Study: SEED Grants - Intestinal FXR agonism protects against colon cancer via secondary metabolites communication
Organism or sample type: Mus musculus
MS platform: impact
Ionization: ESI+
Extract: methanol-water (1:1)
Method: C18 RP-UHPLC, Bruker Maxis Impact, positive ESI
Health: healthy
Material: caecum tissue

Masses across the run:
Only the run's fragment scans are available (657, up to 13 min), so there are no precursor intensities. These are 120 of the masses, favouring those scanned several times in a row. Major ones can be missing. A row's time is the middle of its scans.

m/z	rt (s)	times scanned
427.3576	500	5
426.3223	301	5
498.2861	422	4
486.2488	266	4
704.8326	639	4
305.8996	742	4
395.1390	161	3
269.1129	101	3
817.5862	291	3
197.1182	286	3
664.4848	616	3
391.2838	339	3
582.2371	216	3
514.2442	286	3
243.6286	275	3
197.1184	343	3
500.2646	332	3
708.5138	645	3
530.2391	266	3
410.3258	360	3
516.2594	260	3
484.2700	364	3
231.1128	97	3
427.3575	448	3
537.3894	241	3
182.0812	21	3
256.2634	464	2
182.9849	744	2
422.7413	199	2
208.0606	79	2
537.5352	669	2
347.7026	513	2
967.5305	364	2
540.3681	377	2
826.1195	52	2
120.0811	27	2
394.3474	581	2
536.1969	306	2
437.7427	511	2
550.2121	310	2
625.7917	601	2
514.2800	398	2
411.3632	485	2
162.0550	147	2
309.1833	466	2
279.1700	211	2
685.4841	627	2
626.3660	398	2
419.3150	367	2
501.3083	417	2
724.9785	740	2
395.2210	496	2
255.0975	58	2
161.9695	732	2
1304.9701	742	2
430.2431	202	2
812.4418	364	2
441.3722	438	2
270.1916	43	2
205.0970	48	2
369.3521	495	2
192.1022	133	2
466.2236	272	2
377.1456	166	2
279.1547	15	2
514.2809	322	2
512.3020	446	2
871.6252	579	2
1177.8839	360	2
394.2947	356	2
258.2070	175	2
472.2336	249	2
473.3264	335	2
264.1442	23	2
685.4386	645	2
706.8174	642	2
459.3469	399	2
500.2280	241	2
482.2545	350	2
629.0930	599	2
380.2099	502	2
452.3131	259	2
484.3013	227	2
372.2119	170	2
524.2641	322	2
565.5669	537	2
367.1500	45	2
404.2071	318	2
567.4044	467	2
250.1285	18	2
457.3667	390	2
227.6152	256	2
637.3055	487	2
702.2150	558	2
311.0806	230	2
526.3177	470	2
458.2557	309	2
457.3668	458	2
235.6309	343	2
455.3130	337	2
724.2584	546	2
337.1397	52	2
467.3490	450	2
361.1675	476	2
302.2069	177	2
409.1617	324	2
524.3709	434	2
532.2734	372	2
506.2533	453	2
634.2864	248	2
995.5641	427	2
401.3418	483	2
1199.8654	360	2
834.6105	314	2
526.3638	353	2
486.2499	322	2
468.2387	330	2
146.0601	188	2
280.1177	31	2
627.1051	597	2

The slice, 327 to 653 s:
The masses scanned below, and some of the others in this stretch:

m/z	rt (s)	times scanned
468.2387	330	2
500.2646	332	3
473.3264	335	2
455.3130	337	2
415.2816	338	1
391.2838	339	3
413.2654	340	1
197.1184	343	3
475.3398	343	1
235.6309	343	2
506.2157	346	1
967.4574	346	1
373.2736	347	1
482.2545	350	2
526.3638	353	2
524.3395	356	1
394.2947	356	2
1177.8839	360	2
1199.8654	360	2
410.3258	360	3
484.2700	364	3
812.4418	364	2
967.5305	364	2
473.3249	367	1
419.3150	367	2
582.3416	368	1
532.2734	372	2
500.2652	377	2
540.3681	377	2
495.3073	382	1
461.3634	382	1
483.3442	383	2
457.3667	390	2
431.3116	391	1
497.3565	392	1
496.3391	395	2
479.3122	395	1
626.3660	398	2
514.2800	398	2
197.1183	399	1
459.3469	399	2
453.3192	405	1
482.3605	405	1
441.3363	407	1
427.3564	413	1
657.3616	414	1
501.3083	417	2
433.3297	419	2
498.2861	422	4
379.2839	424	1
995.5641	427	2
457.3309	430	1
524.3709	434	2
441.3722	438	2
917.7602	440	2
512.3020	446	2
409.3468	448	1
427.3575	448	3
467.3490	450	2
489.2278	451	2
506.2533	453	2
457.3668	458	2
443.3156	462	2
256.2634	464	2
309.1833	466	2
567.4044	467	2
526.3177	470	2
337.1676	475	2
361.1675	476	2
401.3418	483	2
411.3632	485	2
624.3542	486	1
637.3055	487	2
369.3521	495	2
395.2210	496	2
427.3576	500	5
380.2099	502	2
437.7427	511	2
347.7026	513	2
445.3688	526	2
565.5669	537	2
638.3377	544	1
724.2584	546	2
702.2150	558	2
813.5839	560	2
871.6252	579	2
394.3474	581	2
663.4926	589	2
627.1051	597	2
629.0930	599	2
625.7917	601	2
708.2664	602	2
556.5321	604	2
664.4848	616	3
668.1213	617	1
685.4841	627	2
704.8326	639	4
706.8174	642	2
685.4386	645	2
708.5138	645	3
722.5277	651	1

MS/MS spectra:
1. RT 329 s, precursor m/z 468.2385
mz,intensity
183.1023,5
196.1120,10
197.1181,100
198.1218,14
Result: Candidate ion formulas, none certain: C22H39NNaO6S+, score 0.26.

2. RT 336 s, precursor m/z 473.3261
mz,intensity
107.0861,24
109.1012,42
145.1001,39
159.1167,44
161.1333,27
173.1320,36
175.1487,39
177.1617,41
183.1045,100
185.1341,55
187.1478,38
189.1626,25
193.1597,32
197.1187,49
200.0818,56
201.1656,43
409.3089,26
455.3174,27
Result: Composition C29H45O5+; not identified further. This scan alone may not settle the call.

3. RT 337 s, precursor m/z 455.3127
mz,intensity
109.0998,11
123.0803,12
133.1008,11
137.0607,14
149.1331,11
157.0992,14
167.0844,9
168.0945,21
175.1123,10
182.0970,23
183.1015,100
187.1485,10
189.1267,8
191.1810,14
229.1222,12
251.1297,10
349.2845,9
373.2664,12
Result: Ion formula probably C27H44NaO4+. (p = 0.66).
Candidates for C27H44O4 [M+Na]+, with the chance of each: Calcitetrol, C=C1C(=CC=C2CCCC3(C)C2CCC3C(C)CCC(O)C(C)(C)O)CC(O)CC1O 0.27; something else 0.73
Peaks: m/z 229.1222 C15H17O2+; m/z 189.1267 C13H17O+; m/z 187.1485 C14H19+; m/z 183.1015 C10H15O3+; m/z 175.1123 C12H15O+; m/z 149.1331 C11H17+; m/z 133.1008 C10H13+; m/z 123.0803 C8H11O+

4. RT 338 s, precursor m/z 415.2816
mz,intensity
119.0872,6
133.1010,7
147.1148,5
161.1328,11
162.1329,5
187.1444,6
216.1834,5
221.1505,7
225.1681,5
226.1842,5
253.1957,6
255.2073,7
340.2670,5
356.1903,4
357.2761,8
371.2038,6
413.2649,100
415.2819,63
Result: Ion formula probably C24H40NaO4+.

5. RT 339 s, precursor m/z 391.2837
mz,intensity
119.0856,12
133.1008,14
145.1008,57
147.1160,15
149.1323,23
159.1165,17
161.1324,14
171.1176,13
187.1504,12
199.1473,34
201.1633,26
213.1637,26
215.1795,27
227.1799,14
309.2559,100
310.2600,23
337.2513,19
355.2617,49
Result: Putatively 12-Ketolithocholic acid (C24H38O4, [M+H]+): CC(CCC(=O)O)C1CCC2C3CCC4CC(O)CCC4(C)C3CC(=O)C12C. Class: Steroids and steroid derivatives.
Peaks: m/z 355.2617 C24H35O2+ loss of 2 H2O; m/z 337.2513 C24H33O+ loss of 3 H2O; m/z 227.1799 C17H23+ loss of C7H16O4; m/z 215.1795 C16H23+ loss of C8H16O4; m/z 213.1637 C16H21+ loss of C8H18O4; m/z 201.1633 C15H21+ loss of C9H18O4; m/z 199.1473 C15H19+ loss of C9H20O4; m/z 171.1176 C13H15+; m/z 161.1324 C12H17+; m/z 159.1165 C12H15+; m/z 149.1323 C11H17+; m/z 147.1160 C11H15+; m/z 145.1008 C11H13+; m/z 133.1008 C10H13+; m/z 119.0856 C9H11+

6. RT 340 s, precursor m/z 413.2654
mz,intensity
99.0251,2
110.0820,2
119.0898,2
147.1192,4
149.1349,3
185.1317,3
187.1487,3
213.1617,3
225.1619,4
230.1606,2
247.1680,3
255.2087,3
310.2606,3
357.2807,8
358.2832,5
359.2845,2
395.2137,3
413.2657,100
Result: Elutes with scan 5, and together they fit one molecule, C24H38O4, as [M+H]+ there and [M+Na]+ here. So this ion is probably C24H38NaO4+.

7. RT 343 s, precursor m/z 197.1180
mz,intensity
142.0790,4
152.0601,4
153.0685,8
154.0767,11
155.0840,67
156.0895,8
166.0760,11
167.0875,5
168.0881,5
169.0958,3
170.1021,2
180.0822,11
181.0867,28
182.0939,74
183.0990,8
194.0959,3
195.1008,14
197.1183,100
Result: Composition C11H17O3+; not identified further. Possibly formed in the source.

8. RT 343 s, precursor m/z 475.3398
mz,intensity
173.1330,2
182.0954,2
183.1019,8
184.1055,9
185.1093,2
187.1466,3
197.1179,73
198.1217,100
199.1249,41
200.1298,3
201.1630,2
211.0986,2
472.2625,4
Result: Composition C29H47O5+; not identified further. This scan alone may not settle the call. Some main peaks are unassigned, so the spectrum may be mixed.

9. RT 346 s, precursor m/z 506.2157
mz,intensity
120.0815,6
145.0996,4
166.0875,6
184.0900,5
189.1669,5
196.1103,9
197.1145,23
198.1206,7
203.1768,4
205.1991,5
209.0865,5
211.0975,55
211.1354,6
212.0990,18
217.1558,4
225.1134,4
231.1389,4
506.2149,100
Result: Ion C28H29N5NaO3+, likely [M+Na]+ of C28H29N5O3; structure open. Another ion of the same compound would help confirm this. (p = 0.74).
Peaks: m/z 506.2149 C28H29N5NaO3+ (precursor); m/z 231.1389 C15H19O2+; m/z 225.1134 C13H13N4+; m/z 211.1354 C15H17N+•; m/z 211.0975 C12H11N4+; m/z 197.1145 C9H18NaO3+; m/z 196.1103 C12H15NNa+; m/z 120.0815 C8H10N+

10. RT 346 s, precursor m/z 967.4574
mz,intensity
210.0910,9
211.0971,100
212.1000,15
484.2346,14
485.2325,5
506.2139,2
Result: Elutes with scan 9, and together they fit one molecule, C28H29N5O3, as [M+Na]+ there and [2M+H]+ here. That would make the ion C56H59N10O6+.
Peaks: m/z 484.2346 C28H30N5O3+; m/z 210.0910 C14H12NO+

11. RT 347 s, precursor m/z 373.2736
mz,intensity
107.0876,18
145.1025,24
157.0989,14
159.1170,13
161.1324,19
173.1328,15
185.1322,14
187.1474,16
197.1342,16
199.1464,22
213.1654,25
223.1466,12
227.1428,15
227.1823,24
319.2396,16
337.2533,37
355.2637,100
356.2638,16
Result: Composition C24H37O3+; not identified further.

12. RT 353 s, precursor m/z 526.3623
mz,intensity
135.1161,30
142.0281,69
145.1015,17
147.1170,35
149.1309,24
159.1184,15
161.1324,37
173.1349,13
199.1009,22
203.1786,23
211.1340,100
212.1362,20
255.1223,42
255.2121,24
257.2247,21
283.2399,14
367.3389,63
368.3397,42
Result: Ion formula probably C29H53NO5P+. This scan alone may not settle the call. (p = 0.63).
Peaks: m/z 203.1786 C15H23+; m/z 161.1324 C12H17+; m/z 147.1170 C11H15+; m/z 145.1015 C11H13+; m/z 135.1161 C10H15+

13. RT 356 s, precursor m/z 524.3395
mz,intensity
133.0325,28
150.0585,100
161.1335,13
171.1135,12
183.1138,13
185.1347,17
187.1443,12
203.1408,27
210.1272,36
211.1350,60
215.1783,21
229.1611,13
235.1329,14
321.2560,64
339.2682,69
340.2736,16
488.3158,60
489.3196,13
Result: Composition C29H50NO5S+; not identified further. This scan alone may not settle the call. (p = 0.91).
Candidates for C29H49NO5S [M+H]+, with the chance of each: Met-DCA, CSCCC(NC(=O)CCC(C)C1CCC2C3CCC4CC(O)CCC4(C)C3CC(O)C12C)C(=O)O 0.17; Met-CDCA, CSCCC(NC(=O)CCC(C)C1CCC2C3C(O)CC4CC(O)CCC4(C)C3CCC12C)C(=O)O 0.13; something else 0.70
Peaks: m/z 339.2682 C24H35O+; m/z 235.1329 C14H19O3+; m/z 229.1611 C13H25OS+; m/z 211.1350 C15H17N+•; m/z 210.1272 C15H16N+; m/z 161.1335 C12H17+; m/z 150.0585 C5H12NO2S+; m/z 133.0325 C5H9O2S+

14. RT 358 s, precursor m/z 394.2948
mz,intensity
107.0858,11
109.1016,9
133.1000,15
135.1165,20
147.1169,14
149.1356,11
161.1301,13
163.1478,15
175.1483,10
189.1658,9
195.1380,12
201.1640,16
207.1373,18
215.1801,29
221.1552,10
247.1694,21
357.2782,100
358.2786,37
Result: Ion formula probably C23H40NO4+. Another ion of the same compound would help confirm this.

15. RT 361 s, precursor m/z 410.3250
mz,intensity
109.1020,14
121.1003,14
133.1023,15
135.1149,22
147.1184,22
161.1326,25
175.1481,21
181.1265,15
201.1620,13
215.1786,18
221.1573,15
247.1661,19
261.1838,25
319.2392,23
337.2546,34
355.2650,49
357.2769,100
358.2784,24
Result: Composition C24H44NO4+; not identified further. This scan alone may not settle the call. Some main peaks are unassigned, so the spectrum may be mixed.

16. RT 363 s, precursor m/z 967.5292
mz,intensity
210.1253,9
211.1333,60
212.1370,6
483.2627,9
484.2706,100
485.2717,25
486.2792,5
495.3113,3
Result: A weak lead: LPS 15:0, C21H42NO9P, [2M+H]+. Another ion of the same compound would help confirm this. (p = 0.56).
Peaks: m/z 486.2792 C35H36NO+; m/z 484.2706 C28H38NO6+; m/z 211.1333 C12H19O3+; m/z 210.1253 C8H21NO3P+

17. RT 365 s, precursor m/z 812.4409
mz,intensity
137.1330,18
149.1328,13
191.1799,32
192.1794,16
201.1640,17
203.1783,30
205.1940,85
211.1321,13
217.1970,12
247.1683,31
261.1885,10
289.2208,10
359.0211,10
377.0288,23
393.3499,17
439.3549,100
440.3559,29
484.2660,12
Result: Ion C41H66NO15+, likely [M+NH4]+ of C41H62O15; structure open.

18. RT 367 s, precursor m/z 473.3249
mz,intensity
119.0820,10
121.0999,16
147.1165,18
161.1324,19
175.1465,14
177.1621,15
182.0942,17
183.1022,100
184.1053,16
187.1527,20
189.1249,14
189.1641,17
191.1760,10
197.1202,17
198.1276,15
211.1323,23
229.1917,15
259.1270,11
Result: Ion C29H45O5+, likely [M+H]+ of C29H44O5; structure open. This scan alone may not settle the call. (p = 0.84).
Peaks: m/z 211.1323 C12H19O3+; m/z 189.1641 C14H21+; m/z 183.1022 C10H15O3+; m/z 182.0942 C10H14O3+•; m/z 161.1324 C12H17+; m/z 147.1165 C11H15+

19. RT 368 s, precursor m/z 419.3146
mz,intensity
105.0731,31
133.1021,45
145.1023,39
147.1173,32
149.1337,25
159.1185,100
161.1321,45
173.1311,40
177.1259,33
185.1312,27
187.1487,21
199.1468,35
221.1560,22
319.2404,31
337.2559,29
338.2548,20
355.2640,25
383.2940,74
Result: Ion formula probably C26H43O4+. Another ion of the same compound would help confirm this.

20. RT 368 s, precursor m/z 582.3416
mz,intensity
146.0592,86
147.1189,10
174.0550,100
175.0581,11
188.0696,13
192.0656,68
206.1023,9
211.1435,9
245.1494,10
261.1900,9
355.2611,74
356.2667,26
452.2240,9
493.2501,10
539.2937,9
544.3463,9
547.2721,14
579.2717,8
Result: Ion C34H48NO7+, likely [M+H]+ of C34H47NO7; structure open. (p = 0.91). Class: Steroids and steroid derivatives. This scan alone may not settle the call.
Candidates for C34H47NO7 [M+H]+, with the chance of each: CC(CCC(=O)O)C1CCC2C3C(O)CC4CC(OC(=O)CC5C(=O)Nc6ccccc65)CCC4(C)C3CC(O)C12C (in silico) 0.15; something else 0.85
Peaks: m/z 206.1023 C8H16NO5+; m/z 192.0656 C10H10NO3+; m/z 174.0550 C10H8NO2+; m/z 146.0592 C9H8NO+

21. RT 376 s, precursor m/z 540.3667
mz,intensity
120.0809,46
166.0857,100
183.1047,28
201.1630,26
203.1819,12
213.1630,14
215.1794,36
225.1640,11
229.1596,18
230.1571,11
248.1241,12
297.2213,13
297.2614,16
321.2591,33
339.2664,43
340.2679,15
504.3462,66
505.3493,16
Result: [M+H]+ of C33H49NO5; best candidate, uncertain: Phe-DCA, CC(CCC(=O)NC(Cc1ccccc1)C(=O)O)C1CCC2C3CCC4CC(O)CCC4(C)C3CC(O)C12C. (p = 0.69). Class: Steroids and steroid derivatives.
Candidates for C33H49NO5 [M+H]+, with the chance of each: Phe-DCA, CC(CCC(=O)NC(Cc1ccccc1)C(=O)O)C1CCC2C3CCC4CC(O)CCC4(C)C3CC(O)C12C 0.69; Phenylalanine conjugated chenodeoxycholic acid, CC(CCC(=O)NC(Cc1ccccc1)C(=O)O)C1CCC2C3C(O)CC4CC(O)CCC4(C)C3CCC12C 0.04; something else 0.27
Peaks: m/z 504.3462 C33H46NO3+ loss of 2 H2O; m/z 321.2591 C24H33+; m/z 297.2213 C21H29O+; m/z 229.1596 C16H21O+; m/z 225.1640 C17H21+; m/z 215.1794 C16H23+; m/z 213.1630 C16H21+; m/z 201.1630 C15H21+; m/z 183.1047 C13H13N+•; m/z 166.0857 C9H12NO2+; m/z 120.0809 C8H10N+

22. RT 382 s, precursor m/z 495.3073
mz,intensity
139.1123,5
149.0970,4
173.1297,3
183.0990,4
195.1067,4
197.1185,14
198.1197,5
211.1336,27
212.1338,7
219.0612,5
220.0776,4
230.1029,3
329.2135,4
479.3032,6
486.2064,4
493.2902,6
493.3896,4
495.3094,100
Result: Ion formula probably C29H44NaO5+. Another ion of the same compound would help confirm this.

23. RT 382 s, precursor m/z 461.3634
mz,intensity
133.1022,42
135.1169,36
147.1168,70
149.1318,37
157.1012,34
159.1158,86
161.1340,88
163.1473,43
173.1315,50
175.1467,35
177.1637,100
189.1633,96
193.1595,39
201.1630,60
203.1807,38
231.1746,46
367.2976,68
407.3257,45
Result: Ion C29H49O4+, likely [M+H]+ of C29H48O4; structure open.

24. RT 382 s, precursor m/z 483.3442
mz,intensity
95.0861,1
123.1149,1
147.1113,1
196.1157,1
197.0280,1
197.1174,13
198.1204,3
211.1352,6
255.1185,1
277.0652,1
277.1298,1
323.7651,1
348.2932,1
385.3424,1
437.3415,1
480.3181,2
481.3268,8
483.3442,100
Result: Appears at about the same time as scan 23, and the two masses fit one molecule, C29H48O4, as [M+H]+ there and [M+Na]+ here. So this ion is probably C29H48NaO4+.

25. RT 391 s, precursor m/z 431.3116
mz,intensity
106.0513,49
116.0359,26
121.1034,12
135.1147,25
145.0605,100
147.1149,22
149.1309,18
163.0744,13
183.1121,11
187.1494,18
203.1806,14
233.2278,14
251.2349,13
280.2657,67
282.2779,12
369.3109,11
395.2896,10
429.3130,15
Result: Ion formula probably C22H43N2O6+.

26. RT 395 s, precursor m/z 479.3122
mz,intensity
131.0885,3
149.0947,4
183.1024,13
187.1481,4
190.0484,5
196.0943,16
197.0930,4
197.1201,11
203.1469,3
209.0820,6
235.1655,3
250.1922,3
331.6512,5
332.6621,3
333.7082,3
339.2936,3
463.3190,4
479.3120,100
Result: Ion formula probably C29H44NaO4+. Another ion of the same compound would help confirm this.

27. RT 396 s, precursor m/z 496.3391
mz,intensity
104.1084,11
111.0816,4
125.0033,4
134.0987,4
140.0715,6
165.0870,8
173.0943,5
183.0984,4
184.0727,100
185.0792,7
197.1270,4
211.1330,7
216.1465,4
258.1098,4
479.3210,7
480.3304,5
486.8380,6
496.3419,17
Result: Fragments are those of a lysophosphatidylcholine. Mass fits LPC 16:0, C24H50NO7P, as [M+H]+.
Peaks: m/z 496.3419 C24H51NO7P+ (precursor); m/z 258.1098 C8H21NO6P+; m/z 211.1330 C12H19O3+; m/z 184.0727 C5H15NO4P+; m/z 140.0715 C7H10NO2+

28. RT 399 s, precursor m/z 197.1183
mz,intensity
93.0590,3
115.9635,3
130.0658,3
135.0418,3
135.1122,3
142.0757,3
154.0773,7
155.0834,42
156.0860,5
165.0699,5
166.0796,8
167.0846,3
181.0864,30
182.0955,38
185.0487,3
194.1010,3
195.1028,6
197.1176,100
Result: Low-mass fragments fit 135.1122 C5H15N2O2+.

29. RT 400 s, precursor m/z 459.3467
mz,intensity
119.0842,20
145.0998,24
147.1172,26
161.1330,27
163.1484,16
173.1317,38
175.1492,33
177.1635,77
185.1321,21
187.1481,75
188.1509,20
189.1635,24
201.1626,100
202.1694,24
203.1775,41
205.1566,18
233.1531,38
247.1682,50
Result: Ion C29H47O4+, likely [M+H]+ of C29H46O4; structure open. (p = 0.98). Class: Prenol lipids.
Peaks: m/z 247.1682 C16H23O2+; m/z 233.1531 C15H21O2+; m/z 189.1635 C14H21+; m/z 187.1481 C14H19+; m/z 185.1321 C14H17+; m/z 177.1635 C13H21+; m/z 173.1317 C13H17+; m/z 163.1484 C12H19+; m/z 161.1330 C12H17+; m/z 147.1172 C11H15+

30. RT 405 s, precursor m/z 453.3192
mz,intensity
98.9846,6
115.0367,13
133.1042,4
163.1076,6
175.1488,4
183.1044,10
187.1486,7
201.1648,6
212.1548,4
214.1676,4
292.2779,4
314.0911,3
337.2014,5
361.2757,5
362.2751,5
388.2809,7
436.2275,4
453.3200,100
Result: Low-mass fragments fit 163.1076 C6H15N2O3+.

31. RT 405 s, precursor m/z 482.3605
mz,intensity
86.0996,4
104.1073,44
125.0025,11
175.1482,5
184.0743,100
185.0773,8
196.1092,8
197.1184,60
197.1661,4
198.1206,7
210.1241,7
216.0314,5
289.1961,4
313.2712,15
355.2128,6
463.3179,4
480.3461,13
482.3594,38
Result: Likely the lipid LPC O-16:0 (C24H52NO6P, [M+H]+). This scan alone may not settle the call. (p = 0.85).
Peaks: m/z 482.3594 C24H53NO6P+ (precursor); m/z 196.1092 C7H19NO3P+; m/z 184.0743 C5H15NO4P+; m/z 175.1482 C13H19+; m/z 104.1073 C5H14NO+

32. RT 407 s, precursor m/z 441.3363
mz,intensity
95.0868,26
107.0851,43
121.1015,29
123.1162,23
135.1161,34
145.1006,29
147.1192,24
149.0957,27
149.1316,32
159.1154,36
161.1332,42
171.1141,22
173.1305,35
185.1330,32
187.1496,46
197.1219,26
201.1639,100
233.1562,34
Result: Composition C29H45O3+; not identified further.

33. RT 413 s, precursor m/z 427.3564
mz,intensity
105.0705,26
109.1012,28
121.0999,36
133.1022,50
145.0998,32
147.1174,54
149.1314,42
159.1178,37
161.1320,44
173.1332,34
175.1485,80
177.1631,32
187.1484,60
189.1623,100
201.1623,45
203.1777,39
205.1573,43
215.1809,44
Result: Composition C29H47O2+; not identified further. This scan alone may not settle the call.

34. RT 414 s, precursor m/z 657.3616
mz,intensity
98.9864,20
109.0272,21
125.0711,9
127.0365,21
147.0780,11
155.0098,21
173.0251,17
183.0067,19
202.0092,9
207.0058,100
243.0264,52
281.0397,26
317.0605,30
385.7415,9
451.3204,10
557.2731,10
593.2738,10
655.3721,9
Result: Low-mass fragments fit 125.0711 C6H9N2O+.

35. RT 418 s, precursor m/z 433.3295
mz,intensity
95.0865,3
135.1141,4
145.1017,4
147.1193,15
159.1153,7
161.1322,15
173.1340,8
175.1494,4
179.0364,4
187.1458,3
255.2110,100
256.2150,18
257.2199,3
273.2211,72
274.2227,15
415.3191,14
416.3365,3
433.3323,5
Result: Ion C27H45O4+, likely [M+H]+ of C27H44O4; structure open. This scan alone may not settle the call. (p = 0.71).
Candidates for C27H44O4 [M+H]+, with the chance of each: Barbourgenin, CC1C2C(CC3C4CCC5CC(O)CCC5(C)C4CCC32C)OC12CCC(CO)CO2 0.05; CC1COC(C2(O)OC3CC4C5CCC6CC(O)CCC6(C)C5CCC4(C)C3C2C)C1 0.04; CC1COC2(OC3CC4C5CCC6CC(O)CCC6(C)C5CCC4(C)C3C2C)C(O)C1 0.04; something else 0.87
Peaks: m/z 433.3323 C27H45O4+ (precursor); m/z 415.3191 C27H43O3+ loss of H2O; m/z 273.2211 C19H29O+ loss of C8H16O3; m/z 255.2110 C19H27+ loss of C8H18O4; m/z 161.1322 C12H17+

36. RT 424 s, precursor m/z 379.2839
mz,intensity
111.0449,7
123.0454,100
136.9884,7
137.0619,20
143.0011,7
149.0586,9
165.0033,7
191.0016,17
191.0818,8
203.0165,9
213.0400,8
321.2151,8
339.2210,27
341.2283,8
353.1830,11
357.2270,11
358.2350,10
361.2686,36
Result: Ion formula probably C23H39O4+.

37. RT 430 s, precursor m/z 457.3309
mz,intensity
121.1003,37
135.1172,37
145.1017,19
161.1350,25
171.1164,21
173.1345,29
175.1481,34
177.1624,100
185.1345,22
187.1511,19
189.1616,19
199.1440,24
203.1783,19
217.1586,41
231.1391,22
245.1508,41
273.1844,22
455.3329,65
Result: Ion C29H45O4+, likely [M+H]+ of C29H44O4; structure open.

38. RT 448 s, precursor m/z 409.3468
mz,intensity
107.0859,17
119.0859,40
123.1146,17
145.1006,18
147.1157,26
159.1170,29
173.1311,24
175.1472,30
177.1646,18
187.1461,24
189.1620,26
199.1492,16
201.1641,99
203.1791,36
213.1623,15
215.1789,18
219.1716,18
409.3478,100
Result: Composition C29H45O+; not identified further. This scan alone may not settle the call. (p = 0.97).
Peaks: m/z 409.3478 C29H45O+ (precursor); m/z 215.1789 C16H23+ loss of C13H22O; m/z 203.1791 C15H23+; m/z 201.1641 C15H21+; m/z 177.1646 C13H21+; m/z 175.1472 C13H19+; m/z 159.1170 C12H15+; m/z 145.1006 C11H13+; m/z 119.0859 C9H11+; m/z 107.0859 C8H11+

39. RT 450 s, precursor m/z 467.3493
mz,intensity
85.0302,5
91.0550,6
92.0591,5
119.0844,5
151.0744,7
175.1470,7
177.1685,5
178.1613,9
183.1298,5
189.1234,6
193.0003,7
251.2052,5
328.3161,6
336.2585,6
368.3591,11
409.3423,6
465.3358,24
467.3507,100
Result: Composition C29H48NaO3+; not identified further. Another ion of the same compound would help confirm this.

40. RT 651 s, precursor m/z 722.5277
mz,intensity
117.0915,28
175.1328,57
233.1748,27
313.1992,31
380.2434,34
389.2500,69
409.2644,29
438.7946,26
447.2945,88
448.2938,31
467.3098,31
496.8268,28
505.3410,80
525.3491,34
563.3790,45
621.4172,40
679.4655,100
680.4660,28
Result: Low-mass fragments fit 117.0915 C6H13O2+.

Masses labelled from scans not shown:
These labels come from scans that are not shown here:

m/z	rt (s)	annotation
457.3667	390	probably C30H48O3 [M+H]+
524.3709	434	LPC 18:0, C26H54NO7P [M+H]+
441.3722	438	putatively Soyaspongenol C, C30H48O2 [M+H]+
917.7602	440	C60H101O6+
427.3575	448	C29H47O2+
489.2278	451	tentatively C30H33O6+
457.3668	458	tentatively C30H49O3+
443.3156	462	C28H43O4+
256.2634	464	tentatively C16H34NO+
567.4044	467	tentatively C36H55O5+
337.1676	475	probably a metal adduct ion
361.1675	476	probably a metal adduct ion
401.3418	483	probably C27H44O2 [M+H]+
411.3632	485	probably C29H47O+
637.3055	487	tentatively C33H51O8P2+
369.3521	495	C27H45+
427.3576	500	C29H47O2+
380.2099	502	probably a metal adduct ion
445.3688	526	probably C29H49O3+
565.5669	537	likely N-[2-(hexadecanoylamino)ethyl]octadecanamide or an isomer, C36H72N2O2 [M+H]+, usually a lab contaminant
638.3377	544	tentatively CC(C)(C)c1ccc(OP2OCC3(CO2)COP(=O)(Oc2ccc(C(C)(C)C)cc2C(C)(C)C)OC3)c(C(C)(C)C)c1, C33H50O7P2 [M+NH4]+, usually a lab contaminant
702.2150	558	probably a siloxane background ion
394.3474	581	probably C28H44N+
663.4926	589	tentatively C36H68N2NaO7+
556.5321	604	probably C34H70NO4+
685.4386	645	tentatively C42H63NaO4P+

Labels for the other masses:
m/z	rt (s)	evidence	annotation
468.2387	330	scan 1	unlabelled
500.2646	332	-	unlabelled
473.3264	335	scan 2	probably C29H45O5+
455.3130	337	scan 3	tentatively C27H44NaO4+
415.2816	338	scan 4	tentatively C24H40NaO4+
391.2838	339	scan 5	putatively 12-Ketolithocholic acid, C24H38O4 [M+H]+
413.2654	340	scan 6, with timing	probably [M+Na]+ of the molecule that gives 391.2838 (putatively 12-Ketolithocholic acid)
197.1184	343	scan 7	probably C11H17O3+
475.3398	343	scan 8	probably C29H47O5+ (the spectrum may be mixed)
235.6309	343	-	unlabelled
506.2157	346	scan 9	probably C28H29N5O3 [M+Na]+
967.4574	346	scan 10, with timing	probably [2M+H]+ of the molecule that gives 506.2157 (C28H29N5O3)
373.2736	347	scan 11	probably C24H37O3+
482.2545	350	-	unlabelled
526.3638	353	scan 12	tentatively C29H53NO5P+
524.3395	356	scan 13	probably C29H50NO5S+
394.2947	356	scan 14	tentatively C23H40NO4+
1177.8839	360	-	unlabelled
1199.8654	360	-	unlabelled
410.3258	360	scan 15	probably C24H44NO4+ (the spectrum may be mixed)
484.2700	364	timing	probably [M+H]+ of the molecule that gives 967.5305 (tentatively LPS 15:0)
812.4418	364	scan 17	probably C41H62O15 [M+NH4]+
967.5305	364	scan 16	tentatively LPS 15:0, C21H42NO9P [2M+H]+
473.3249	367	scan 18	probably C29H44O5 [M+H]+
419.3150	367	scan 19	tentatively C26H43O4+
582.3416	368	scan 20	probably C34H47NO7 [M+H]+
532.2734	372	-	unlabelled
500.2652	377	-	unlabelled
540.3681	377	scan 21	tentatively Phe-DCA, C33H49NO5 [M+H]+
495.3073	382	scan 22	tentatively C29H44NaO5+
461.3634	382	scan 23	probably C29H48O4 [M+H]+
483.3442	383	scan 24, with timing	probably [M+Na]+ of the molecule that gives 461.3634 (C29H48O4)
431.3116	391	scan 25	tentatively C22H43N2O6+
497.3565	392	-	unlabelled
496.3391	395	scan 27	LPC 16:0, C24H50NO7P [M+H]+
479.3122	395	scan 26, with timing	tentatively C29H44NaO4+, though it may just be [M+H-NH3]+ of the molecule that gives 496.3391 (LPC 16:0)
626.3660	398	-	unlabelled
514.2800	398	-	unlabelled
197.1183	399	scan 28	unlabelled
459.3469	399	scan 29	probably C29H46O4 [M+H]+
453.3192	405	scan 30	unlabelled
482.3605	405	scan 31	likely LPC O-16:0, C24H52NO6P [M+H]+
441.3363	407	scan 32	probably C29H45O3+
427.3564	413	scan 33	probably C29H47O2+
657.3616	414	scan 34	unlabelled
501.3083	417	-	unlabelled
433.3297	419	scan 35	probably C27H44O4 [M+H]+
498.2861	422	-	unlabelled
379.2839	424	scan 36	tentatively C23H39O4+
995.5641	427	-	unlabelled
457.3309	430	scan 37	probably C29H44O4 [M+H]+
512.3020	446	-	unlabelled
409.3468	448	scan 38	probably C29H45O+
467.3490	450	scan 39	probably C29H48NaO3+
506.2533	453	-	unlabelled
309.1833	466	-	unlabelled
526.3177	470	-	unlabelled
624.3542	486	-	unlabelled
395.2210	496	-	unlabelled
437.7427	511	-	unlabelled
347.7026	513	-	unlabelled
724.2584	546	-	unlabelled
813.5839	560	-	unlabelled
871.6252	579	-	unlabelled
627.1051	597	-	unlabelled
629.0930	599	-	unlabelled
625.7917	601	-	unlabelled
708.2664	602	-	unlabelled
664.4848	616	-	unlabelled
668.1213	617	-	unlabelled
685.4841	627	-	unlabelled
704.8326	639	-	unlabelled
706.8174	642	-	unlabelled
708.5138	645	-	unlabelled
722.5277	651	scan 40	unlabelled

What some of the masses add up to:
- At 339 s, 2 masses probably come from one molecule, putatively 12-Ketolithocholic acid (C24H38O4): 391.2838 [M+H]+ and 413.2654 [M+Na]+.
- At 346 s, 2 masses probably come from one molecule, C28H29N5O3: 506.2157 [M+Na]+ and 967.4574 [2M+H]+.
- At 364 s, 2 masses probably come from one molecule, tentatively LPS 15:0 (C21H42NO9P): 967.5305 [2M+H]+ and 484.2700 [M+H]+.
- At 382 s, 2 masses probably come from one molecule, C29H48O4: 461.3634 [M+H]+ and 483.3442 [M+Na]+.